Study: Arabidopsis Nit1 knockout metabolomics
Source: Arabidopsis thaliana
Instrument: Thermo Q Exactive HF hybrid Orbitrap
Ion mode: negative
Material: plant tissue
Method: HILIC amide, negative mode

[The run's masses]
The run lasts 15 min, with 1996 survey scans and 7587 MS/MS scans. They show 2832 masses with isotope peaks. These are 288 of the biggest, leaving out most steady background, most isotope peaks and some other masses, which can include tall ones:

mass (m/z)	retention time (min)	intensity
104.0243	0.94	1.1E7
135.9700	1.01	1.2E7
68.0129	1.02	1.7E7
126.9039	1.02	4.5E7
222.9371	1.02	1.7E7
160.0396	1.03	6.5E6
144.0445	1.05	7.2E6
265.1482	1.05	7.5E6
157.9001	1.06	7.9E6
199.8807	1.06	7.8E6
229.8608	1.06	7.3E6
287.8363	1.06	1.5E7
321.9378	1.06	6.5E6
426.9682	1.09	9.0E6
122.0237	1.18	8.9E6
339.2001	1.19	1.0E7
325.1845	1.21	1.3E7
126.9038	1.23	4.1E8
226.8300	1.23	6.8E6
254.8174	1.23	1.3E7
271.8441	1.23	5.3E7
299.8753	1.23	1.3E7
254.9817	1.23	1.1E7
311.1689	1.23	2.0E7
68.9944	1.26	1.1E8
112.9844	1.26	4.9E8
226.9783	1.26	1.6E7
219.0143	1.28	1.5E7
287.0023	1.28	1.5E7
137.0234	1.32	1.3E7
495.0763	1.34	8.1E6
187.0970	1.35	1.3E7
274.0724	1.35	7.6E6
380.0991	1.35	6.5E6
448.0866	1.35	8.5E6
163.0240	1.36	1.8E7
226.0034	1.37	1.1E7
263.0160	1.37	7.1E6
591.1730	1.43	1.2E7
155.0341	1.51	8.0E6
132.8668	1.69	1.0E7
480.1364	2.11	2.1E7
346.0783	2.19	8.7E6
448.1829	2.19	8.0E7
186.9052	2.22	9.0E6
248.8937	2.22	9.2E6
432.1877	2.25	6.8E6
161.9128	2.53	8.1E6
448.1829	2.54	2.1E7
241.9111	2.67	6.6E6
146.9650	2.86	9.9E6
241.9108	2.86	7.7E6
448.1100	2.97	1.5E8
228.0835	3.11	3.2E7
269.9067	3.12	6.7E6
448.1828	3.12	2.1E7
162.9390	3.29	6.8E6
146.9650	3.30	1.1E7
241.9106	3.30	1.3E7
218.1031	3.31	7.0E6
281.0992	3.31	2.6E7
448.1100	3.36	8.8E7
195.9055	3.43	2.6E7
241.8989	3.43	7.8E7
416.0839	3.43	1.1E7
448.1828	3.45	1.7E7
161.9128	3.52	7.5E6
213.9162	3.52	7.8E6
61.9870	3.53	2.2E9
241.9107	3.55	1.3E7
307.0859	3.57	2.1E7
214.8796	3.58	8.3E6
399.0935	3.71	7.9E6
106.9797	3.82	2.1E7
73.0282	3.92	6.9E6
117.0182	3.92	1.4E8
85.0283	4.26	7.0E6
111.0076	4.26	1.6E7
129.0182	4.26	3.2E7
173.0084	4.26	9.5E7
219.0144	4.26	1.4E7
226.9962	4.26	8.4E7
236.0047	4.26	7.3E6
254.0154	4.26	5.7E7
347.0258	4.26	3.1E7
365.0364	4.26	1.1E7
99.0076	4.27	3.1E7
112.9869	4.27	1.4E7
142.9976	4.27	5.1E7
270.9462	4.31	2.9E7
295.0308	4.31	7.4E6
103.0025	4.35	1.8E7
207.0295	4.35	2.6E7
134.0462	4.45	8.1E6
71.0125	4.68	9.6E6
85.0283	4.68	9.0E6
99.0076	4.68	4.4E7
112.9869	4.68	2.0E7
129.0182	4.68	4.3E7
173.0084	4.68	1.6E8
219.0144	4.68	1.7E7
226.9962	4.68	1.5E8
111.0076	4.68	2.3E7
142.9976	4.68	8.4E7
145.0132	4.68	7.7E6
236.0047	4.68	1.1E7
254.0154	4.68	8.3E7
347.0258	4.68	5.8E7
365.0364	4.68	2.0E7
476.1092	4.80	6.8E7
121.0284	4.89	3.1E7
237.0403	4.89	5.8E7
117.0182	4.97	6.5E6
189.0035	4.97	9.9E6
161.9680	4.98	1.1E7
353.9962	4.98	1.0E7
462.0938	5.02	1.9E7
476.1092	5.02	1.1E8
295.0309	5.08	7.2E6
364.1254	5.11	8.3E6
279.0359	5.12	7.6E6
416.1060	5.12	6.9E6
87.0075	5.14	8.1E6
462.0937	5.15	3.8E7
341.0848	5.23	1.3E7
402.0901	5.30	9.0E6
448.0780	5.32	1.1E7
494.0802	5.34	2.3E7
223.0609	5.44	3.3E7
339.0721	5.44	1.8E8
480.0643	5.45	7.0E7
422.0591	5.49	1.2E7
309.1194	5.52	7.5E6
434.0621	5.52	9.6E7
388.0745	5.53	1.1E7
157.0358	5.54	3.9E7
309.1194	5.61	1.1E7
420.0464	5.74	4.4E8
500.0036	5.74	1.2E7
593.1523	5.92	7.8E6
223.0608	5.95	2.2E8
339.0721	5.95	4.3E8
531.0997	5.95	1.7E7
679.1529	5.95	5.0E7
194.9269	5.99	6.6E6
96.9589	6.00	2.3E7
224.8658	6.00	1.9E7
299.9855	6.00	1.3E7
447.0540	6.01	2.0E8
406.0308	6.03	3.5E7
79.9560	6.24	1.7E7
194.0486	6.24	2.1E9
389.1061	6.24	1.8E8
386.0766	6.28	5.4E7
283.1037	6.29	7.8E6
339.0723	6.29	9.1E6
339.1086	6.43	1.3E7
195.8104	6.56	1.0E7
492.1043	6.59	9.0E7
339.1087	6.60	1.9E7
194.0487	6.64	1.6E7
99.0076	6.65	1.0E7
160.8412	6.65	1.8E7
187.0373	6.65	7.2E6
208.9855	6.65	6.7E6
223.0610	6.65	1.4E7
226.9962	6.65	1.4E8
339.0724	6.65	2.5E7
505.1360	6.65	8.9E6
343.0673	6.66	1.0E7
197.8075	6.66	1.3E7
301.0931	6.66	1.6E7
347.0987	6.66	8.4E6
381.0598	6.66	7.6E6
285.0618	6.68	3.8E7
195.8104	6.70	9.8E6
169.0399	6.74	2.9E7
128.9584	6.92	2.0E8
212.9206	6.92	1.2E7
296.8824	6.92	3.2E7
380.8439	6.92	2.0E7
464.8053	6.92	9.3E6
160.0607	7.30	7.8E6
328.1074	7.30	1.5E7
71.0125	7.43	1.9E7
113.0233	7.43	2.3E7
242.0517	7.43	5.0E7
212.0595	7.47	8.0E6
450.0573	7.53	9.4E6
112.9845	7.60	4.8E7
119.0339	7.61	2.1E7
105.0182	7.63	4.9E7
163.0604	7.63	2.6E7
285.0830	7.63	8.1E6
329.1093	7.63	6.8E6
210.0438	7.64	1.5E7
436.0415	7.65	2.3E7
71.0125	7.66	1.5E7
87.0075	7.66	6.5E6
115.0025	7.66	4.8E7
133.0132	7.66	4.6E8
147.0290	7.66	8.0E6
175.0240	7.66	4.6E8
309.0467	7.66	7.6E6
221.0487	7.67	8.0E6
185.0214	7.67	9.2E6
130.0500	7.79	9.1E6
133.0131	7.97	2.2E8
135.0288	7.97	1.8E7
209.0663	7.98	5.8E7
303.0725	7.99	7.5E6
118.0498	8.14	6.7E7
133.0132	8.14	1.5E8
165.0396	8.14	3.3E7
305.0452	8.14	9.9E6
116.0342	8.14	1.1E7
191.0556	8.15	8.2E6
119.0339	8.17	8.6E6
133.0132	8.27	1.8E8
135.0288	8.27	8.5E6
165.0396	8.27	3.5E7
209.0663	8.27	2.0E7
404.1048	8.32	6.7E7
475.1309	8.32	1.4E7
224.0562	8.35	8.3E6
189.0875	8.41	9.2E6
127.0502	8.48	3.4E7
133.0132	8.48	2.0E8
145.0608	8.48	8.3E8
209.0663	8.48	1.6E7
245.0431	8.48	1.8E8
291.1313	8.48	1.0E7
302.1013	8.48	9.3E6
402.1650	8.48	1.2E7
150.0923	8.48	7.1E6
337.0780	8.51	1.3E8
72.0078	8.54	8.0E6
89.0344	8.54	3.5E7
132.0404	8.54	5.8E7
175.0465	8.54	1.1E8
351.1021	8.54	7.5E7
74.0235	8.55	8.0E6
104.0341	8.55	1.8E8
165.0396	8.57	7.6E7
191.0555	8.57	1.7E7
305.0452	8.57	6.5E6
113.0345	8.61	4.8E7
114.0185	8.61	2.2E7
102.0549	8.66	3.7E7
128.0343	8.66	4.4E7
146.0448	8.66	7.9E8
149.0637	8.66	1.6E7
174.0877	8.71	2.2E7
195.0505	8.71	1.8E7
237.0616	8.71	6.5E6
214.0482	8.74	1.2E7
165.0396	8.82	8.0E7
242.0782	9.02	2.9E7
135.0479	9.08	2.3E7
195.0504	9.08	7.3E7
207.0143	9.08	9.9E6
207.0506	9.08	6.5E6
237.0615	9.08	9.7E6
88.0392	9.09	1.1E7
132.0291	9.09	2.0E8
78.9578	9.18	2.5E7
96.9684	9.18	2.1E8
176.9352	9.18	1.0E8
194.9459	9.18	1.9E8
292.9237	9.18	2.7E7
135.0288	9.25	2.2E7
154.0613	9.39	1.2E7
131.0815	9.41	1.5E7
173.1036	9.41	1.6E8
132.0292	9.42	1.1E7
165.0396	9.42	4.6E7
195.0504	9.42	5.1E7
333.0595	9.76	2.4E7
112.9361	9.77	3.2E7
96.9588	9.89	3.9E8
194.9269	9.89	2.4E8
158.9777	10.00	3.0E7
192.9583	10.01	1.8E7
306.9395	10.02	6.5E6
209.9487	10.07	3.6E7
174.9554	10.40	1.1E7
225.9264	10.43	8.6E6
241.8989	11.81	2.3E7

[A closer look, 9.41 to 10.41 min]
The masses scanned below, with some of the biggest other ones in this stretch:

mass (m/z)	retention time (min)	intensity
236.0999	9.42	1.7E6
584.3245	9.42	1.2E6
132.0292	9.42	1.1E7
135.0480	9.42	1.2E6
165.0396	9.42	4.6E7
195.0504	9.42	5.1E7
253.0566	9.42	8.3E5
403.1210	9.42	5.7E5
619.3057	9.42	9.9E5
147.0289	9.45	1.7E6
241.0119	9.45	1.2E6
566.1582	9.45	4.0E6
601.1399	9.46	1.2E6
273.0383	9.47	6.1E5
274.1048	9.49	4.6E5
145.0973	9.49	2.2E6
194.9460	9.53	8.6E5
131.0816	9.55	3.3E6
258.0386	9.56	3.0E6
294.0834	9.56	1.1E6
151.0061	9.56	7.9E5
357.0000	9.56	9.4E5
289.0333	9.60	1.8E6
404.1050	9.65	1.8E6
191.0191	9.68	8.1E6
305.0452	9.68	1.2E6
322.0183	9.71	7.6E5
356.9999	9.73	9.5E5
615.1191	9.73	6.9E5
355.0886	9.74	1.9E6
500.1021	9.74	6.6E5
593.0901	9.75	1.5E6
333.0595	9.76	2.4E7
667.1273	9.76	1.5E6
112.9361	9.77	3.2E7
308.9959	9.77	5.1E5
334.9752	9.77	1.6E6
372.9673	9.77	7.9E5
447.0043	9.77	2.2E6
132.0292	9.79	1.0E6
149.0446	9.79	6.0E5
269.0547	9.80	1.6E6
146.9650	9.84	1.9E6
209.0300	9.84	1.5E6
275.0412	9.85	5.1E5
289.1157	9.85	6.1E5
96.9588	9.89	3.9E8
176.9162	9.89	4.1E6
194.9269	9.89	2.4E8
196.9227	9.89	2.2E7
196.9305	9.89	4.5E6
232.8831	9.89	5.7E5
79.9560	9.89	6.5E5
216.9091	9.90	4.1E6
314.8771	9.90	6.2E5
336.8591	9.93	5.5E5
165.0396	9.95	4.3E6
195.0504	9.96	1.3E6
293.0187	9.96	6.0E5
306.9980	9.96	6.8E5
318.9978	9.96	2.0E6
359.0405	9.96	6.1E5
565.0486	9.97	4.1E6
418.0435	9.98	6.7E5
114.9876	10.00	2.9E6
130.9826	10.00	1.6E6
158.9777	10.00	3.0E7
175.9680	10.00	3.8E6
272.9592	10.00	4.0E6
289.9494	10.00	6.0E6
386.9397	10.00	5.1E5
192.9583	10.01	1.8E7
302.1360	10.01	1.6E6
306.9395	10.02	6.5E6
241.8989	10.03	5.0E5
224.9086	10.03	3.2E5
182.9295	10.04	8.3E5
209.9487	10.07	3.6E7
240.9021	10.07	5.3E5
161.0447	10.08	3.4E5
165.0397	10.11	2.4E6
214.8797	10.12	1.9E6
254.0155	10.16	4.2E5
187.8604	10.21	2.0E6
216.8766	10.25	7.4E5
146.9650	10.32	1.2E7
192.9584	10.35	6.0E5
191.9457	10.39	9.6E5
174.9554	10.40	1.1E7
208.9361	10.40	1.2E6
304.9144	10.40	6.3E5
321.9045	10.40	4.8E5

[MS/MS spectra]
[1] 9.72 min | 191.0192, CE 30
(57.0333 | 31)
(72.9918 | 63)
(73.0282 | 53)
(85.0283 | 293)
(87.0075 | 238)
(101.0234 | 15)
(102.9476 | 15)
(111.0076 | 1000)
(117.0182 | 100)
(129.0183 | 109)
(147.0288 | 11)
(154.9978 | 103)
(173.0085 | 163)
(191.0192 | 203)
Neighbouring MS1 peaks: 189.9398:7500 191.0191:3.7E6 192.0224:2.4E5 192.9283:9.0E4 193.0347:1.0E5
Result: Likely Citric acid, O=C(O)CC(O)(CC(=O)O)C(=O)O or a close isomer (C6H8O7, [M-H]-). Confidence 0.81. Class: Carboxylic acids and derivatives.
Structure candidates for C6H8O7 [M-H]-, most likely first: Citric acid, O=C(O)CC(O)(CC(=O)O)C(=O)O 0.46 | something else 0.54
Peak assignments: 72.9918 = C2HO3- (loss of C4H6O4) | 73.0282 = C3H5O2- (loss of C3H2O5) | 85.0283 = C4H5O2- (loss of C2H2O5) | 87.0075 = C3H3O3- (loss of C3H4O4) | 111.0076 = C5H3O3- (loss of CH4O4) | 117.0182 = C4H5O4- (loss of C2H2O3) | 129.0183 = C5H5O4- (loss of CH2O3) | 173.0085 = C6H5O6- (loss of H2O) | 191.0192 = C6H7O7- precursor

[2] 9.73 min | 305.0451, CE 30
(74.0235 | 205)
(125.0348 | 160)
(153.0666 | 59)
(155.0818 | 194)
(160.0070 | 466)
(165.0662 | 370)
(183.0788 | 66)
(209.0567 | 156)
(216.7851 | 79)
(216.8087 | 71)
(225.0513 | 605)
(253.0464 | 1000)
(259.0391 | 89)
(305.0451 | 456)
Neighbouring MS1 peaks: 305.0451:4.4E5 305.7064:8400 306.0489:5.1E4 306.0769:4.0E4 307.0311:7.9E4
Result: Tentative composition C10H13N2O7S-.

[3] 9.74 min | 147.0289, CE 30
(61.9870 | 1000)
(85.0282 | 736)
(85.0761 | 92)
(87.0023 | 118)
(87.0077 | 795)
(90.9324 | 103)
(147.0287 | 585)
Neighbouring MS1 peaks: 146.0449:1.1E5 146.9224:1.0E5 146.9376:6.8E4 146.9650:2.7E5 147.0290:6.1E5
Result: The ion is C5H7O5-. May be an in-source fragment. Confidence 0.97.
Peak assignments: 85.0282 = C4H5O2- (loss of CH2O3) | 87.0077 = C3H3O3- (loss of C2H4O2) | 147.0287 = C5H7O5- precursor

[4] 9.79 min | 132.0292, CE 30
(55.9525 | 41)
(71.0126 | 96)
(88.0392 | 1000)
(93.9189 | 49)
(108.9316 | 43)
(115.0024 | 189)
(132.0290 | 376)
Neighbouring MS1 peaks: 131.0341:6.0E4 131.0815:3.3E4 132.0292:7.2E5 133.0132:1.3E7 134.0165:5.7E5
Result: Tentatively Aspartic acid, NC(CC(=O)O)C(=O)O (C4H7NO4, [M-H]-). Confidence 0.54. Class: Carboxylic acids and derivatives.
Structure candidates for C4H7NO4 [M-H]-, most likely first: Aspartic acid, NC(CC(=O)O)C(=O)O 0.54 | something else 0.46
Peak assignments: 71.0126 = C3H3O2- (loss of CH3NO2) | 88.0392 = C3H6NO2- (loss of CO2) | 115.0024 = C4H3O4- (loss of NH3) | 132.0290 = C4H6NO4- precursor

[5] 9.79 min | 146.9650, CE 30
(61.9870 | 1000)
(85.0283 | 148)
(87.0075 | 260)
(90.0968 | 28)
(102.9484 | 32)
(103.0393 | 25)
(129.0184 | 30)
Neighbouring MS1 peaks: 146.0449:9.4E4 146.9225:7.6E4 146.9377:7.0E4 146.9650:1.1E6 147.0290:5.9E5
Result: No annotation.

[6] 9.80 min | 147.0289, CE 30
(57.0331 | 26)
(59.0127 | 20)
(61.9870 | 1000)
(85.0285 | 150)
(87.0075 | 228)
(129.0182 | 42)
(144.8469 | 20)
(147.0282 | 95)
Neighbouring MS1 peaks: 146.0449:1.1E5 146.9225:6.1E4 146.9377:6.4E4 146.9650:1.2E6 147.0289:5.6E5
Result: The ion is C5H7O5-. Much of the strong signal is not assigned to this ion. The spectrum may be mixed.

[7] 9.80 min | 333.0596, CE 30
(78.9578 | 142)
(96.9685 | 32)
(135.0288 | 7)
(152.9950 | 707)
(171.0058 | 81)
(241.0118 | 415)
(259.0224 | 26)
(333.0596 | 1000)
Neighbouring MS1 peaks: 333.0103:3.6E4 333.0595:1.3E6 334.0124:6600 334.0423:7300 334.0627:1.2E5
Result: Precursor loses C6H10O5 to 171.0058, C6H12O6 to 152.9950. Ranked ion formulas (unconfirmed): C10H14N4O7P-, score 0.41.

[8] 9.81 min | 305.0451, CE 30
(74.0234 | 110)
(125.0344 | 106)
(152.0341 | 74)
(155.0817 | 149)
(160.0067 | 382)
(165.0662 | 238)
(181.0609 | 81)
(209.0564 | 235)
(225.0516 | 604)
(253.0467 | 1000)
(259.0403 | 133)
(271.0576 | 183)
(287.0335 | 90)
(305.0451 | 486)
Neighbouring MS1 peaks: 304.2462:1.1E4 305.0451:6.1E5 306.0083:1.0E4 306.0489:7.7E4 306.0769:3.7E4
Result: Tentative composition C10H13N2O7S-.

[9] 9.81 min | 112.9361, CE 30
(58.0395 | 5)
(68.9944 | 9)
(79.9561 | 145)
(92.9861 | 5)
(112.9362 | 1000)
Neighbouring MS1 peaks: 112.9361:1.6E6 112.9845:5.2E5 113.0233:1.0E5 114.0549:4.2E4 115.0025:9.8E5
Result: Likely inorganic or metal-containing ion. Confidence 0.65.

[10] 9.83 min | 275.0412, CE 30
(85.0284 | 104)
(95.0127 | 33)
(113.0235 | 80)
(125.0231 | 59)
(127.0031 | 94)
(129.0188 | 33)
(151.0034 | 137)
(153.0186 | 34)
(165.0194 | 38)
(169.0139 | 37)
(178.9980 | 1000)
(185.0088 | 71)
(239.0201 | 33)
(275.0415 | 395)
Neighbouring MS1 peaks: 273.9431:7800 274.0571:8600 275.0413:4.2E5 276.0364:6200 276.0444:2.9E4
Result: Tentative composition C10H11O9-. Confidence 0.66.
Peak assignments: 85.0284 = C4H5O2- (loss of C6H6O7) | 113.0235 = C5H5O3- (loss of C5H6O6) | 125.0231 = C6H5O3- (loss of C4H6O6) | 127.0031 = C5H3O4- (loss of C5H8O5) | 185.0088 = C7H5O6- (loss of C3H6O3) | 275.0415 = C10H11O9- precursor

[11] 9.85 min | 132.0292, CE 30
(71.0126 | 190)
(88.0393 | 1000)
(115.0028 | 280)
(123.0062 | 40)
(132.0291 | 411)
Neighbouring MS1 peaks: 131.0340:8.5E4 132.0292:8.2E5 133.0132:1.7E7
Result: Tentatively Aspartic acid, NC(CC(=O)O)C(=O)O (C4H7NO4, [M-H]-). Confidence 0.55. Class: Carboxylic acids and derivatives.
Structure candidates for C4H7NO4 [M-H]-, most likely first: Aspartic acid, NC(CC(=O)O)C(=O)O 0.55 | something else 0.45
Peak assignments: 71.0126 = C3H3O2- (loss of CH3NO2) | 88.0393 = C3H6NO2- (loss of CO2) | 115.0028 = C4H3O4- (loss of NH3) | 132.0291 = C4H6NO4- precursor

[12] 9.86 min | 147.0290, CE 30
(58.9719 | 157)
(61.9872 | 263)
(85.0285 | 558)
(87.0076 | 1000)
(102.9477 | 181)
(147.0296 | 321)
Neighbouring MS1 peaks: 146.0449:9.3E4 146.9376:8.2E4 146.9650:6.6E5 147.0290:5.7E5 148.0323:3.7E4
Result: Tentative composition C5H7O5-. A better scan would help confirm this. Confidence 0.89. The spectrum may be mixed.
Peak assignments: 85.0285 = C4H5O2- (loss of CH2O3) | 87.0076 = C3H3O3- (loss of C2H4O2) | 147.0296 = C5H7O5- precursor

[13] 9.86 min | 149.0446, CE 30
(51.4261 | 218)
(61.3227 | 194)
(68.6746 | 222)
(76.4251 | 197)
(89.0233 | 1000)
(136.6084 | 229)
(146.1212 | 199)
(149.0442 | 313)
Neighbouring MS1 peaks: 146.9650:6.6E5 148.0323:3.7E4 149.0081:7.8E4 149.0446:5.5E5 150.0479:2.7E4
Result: Tentative composition C5H9O5-. A better scan would help confirm this.

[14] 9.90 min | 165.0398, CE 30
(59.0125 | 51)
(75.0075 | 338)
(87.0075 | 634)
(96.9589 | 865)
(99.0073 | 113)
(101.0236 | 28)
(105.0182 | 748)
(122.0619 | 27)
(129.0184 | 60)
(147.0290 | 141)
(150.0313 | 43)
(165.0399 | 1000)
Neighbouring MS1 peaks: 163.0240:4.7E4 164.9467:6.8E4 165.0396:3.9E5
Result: Tentative composition C5H9O6-. Confidence 0.79.
Peak assignments: 59.0125 = C2H3O2- (loss of C3H6O4) | 75.0075 = C2H3O3- (loss of C3H6O3) | 87.0075 = C3H3O3- (loss of C2H6O3) | 99.0073 = C4H3O3- | 105.0182 = C3H5O4- (loss of C2H4O2) | 129.0184 = C5H5O4- (loss of 2 H2O) | 147.0290 = C5H7O5- (loss of H2O) | 165.0399 = C5H9O6- precursor

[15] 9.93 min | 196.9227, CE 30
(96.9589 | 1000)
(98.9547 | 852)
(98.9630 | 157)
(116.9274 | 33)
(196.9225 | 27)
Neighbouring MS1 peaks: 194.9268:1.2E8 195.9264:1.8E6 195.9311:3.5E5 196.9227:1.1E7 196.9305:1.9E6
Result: Likely inorganic or metal-containing ion. Confidence 0.80.

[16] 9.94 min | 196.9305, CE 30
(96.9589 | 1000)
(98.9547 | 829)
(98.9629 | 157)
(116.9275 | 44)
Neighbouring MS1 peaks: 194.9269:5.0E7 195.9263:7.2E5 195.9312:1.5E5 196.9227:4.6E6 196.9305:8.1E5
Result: Likely inorganic or metal-containing ion. Confidence 0.80. The spectrum may be mixed.

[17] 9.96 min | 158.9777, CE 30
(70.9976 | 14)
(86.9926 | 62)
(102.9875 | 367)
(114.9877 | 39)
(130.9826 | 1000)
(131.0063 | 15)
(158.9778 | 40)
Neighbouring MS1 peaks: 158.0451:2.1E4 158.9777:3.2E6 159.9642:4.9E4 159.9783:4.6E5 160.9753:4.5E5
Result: Probably not a sample metabolite as such: magnesium adduct ion, MgC3H3O6-. Confidence 0.86.

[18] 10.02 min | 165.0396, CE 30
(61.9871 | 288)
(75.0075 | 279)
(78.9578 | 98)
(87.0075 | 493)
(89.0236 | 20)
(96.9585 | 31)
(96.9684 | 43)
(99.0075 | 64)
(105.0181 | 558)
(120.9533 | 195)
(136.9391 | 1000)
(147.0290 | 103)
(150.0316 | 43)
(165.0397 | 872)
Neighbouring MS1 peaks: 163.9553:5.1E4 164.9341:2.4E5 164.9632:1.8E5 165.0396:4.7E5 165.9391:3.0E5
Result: Tentative composition C5H9O6-. The spectrum may be mixed.

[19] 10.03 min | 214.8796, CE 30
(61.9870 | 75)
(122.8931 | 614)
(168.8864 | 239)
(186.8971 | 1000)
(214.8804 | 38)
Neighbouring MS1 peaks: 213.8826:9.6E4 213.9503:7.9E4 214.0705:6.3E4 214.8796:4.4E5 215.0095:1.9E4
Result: Likely inorganic or metal-containing ion. Confidence 0.80.

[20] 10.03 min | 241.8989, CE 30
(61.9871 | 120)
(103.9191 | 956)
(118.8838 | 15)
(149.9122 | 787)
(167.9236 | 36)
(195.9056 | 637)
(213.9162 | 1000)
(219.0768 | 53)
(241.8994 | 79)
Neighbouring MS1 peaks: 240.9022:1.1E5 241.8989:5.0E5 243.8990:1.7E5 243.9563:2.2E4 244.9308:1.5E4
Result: Likely inorganic or metal-containing ion. Confidence 0.80.

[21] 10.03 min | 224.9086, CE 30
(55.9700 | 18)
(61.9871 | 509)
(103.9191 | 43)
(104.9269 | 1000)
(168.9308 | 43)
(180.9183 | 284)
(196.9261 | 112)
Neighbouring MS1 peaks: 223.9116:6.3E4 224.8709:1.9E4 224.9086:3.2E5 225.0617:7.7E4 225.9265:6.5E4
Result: Likely inorganic or metal-containing ion. Confidence 0.80.

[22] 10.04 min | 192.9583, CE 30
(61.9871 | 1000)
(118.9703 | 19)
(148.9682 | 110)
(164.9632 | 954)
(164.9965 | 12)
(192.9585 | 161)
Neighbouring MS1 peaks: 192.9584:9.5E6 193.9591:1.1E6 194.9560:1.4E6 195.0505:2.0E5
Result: Likely inorganic or metal-containing ion. A better scan would help confirm this. Confidence 0.78.

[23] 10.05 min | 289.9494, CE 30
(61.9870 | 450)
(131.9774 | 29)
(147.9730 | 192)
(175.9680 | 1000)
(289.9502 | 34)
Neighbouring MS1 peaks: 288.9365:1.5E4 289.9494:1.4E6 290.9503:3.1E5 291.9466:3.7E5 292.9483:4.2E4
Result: Likely inorganic or metal-containing ion. Confidence 0.80.

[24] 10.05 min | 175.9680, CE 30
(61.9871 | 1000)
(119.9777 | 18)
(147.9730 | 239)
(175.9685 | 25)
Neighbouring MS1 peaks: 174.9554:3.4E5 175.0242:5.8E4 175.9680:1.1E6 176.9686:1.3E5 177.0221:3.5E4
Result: Likely inorganic or metal-containing ion. Confidence 0.80.

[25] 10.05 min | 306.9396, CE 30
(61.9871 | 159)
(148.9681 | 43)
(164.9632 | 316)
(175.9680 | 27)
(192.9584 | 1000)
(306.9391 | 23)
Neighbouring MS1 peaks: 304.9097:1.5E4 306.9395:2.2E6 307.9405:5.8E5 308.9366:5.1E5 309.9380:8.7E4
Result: Likely inorganic or metal-containing ion. Confidence 0.80.

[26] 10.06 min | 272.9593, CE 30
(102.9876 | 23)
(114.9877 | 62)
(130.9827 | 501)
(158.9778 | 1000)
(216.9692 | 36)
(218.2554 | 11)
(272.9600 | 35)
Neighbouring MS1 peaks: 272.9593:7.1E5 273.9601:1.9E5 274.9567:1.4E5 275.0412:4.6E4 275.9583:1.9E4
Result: Likely inorganic or metal-containing ion. Confidence 0.80.

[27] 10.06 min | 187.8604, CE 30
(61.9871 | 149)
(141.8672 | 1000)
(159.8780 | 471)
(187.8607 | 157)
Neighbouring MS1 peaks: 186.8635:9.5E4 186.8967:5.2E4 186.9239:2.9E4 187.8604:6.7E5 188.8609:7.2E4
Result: Likely inorganic or metal-containing ion. Confidence 0.80.

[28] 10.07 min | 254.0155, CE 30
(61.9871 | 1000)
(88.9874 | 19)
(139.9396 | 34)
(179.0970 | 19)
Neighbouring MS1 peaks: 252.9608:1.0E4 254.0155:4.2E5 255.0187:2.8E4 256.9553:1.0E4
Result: Likely inorganic or metal-containing ion. Confidence 0.65.

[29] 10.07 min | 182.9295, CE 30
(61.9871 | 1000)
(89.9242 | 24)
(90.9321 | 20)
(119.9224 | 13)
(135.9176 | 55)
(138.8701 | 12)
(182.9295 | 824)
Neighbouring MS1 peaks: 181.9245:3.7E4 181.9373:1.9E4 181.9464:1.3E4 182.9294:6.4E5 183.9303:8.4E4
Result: Likely inorganic or metal-containing ion. A better scan would help confirm this. Confidence 0.78.

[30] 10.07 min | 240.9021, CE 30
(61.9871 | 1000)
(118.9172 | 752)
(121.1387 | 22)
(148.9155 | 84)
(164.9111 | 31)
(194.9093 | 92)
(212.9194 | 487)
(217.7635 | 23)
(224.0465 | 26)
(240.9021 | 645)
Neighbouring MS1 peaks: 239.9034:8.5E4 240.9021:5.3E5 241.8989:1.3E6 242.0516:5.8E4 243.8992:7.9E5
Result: Likely inorganic or metal-containing ion. Confidence 0.80.

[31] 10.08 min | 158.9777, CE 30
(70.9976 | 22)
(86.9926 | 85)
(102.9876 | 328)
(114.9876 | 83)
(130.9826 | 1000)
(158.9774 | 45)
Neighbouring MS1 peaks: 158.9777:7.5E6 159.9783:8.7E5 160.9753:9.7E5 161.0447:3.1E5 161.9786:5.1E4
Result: Probably not a sample metabolite as such: magnesium adduct ion, MgC3H3O6-. Confidence 0.86.

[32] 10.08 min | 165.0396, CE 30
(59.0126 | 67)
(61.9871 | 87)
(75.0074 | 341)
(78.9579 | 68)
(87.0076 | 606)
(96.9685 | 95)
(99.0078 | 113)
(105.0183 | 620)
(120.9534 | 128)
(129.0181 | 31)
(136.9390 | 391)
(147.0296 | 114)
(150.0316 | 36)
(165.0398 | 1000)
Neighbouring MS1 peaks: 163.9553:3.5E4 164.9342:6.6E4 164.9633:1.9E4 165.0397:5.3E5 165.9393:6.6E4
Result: Tentative composition C5H9O6-. Confidence 0.87.
Peak assignments: 59.0126 = C2H3O2- (loss of C3H6O4) | 75.0074 = C2H3O3- (loss of C3H6O3) | 87.0076 = C3H3O3- (loss of C2H6O3) | 99.0078 = C4H3O3- | 105.0183 = C3H5O4- (loss of C2H4O2) | 129.0181 = C5H5O4- (loss of 2 H2O) | 147.0296 = C5H7O5- (loss of H2O) | 165.0398 = C5H9O6- precursor

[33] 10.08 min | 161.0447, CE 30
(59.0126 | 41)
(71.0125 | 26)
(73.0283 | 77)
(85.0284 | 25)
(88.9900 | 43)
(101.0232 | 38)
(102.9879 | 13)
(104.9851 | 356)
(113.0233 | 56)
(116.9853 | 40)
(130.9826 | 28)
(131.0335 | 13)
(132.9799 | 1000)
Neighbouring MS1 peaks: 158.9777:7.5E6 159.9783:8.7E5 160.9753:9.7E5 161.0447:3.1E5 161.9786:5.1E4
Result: Ion C6H9O5-, likely [M-H]- of C6H10O5; structure open. Much of the strong signal is not assigned to this ion. The spectrum may be mixed.

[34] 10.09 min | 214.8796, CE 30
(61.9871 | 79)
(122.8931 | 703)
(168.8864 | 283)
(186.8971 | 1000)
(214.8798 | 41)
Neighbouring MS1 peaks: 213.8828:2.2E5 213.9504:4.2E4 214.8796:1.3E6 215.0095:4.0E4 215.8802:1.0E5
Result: Likely inorganic or metal-containing ion. Confidence 0.80.

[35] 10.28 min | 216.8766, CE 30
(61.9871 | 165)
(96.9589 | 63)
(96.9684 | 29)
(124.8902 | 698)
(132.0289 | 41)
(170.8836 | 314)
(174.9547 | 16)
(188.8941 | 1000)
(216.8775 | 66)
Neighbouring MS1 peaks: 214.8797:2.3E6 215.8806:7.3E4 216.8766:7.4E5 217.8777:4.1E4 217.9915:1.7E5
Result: Likely inorganic or metal-containing ion. Confidence 0.80.

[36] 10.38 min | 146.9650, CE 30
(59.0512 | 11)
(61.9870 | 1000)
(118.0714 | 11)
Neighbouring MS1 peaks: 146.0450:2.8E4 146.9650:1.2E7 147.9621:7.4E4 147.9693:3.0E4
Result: Likely inorganic or metal-containing ion. A better scan would help confirm this. Confidence 0.75.

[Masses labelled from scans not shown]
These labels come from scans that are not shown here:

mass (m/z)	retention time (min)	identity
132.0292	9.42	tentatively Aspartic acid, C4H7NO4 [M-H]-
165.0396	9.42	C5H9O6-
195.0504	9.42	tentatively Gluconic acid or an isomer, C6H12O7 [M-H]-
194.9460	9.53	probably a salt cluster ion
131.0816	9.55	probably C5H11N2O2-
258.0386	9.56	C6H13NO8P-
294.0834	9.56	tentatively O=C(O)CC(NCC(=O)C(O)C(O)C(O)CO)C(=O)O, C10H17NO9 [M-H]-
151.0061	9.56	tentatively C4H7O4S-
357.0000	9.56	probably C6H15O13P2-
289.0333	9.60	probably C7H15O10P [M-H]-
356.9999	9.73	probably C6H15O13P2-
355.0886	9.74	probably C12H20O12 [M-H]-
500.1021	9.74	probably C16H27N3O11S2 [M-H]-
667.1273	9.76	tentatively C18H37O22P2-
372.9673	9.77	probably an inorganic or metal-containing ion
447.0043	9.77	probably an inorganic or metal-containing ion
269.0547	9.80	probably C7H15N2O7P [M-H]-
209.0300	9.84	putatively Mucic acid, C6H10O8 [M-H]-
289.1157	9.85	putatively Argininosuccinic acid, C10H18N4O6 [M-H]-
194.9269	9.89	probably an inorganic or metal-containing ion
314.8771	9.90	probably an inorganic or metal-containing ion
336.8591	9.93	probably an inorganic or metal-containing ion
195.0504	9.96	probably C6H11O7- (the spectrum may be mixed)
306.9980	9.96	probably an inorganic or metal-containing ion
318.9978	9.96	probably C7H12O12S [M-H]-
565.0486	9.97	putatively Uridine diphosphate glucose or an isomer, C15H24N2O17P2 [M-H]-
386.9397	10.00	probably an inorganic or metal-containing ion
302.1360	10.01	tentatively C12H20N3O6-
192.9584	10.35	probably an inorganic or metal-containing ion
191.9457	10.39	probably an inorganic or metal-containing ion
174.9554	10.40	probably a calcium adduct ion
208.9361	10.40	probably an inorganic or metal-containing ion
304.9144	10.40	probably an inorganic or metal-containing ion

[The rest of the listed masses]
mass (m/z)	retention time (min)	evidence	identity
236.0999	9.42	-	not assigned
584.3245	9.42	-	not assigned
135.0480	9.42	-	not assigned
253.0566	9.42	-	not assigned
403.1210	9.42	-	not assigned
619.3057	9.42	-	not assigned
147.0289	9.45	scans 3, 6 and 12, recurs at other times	probably C5H7O5- (perhaps background, or a peak's tail)
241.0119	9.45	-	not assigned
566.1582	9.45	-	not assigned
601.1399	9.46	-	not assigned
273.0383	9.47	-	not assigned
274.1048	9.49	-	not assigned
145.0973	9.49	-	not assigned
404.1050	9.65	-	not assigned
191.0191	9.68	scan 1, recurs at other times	likely Citric acid or an isomer, C6H8O7 [M-H]- (perhaps background, or a peak's tail)
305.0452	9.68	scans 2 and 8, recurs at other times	tentatively C10H13N2O7S- (perhaps background, or a peak's tail)
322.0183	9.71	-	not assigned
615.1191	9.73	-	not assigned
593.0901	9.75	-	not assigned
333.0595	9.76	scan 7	not assigned
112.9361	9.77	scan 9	probably an inorganic or metal-containing ion
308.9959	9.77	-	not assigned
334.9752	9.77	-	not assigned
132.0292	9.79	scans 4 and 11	tentatively Aspartic acid, C4H7NO4 [M-H]-
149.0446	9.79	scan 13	tentatively C5H9O5-
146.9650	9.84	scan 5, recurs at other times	not assigned (perhaps background, or a peak's tail)
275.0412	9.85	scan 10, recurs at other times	tentatively C10H11O9- (perhaps background, or a peak's tail)
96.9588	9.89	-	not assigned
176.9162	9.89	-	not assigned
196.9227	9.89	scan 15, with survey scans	probably an isotope peak of 194.9269
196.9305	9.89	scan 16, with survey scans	probably an isotope peak of 194.9269
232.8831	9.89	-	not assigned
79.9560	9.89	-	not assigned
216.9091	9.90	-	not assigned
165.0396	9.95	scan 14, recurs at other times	tentatively C5H9O6- (perhaps background, or a peak's tail)
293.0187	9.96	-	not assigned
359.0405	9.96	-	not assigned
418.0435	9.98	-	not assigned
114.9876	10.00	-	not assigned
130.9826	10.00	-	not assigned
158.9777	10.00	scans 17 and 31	probably a magnesium adduct ion
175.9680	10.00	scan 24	probably an inorganic or metal-containing ion
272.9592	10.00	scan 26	probably an inorganic or metal-containing ion
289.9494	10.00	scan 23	probably an inorganic or metal-containing ion
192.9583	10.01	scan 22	probably an inorganic or metal-containing ion
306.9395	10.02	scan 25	probably an inorganic or metal-containing ion
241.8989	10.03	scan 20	probably an inorganic or metal-containing ion
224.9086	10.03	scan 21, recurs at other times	probably an inorganic or metal-containing ion (perhaps background, or a peak's tail)
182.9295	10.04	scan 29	probably an inorganic or metal-containing ion
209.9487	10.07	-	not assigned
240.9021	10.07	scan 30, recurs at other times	probably an inorganic or metal-containing ion (perhaps background, or a peak's tail)
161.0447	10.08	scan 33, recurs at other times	probably C6H10O5 [M-H]- (the spectrum may be mixed) (perhaps background, or a peak's tail)
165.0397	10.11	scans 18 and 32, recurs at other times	tentatively C5H9O6- (the spectrum may be mixed) (perhaps background, or a peak's tail)
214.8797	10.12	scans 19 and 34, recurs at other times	probably an inorganic or metal-containing ion (perhaps background, or a peak's tail)
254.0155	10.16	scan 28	probably an inorganic or metal-containing ion
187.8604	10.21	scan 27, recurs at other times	probably an inorganic or metal-containing ion (perhaps background, or a peak's tail)
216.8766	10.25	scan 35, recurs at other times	probably an inorganic or metal-containing ion (perhaps background, or a peak's tail)
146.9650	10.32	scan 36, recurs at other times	probably an inorganic or metal-containing ion (perhaps background, or a peak's tail)
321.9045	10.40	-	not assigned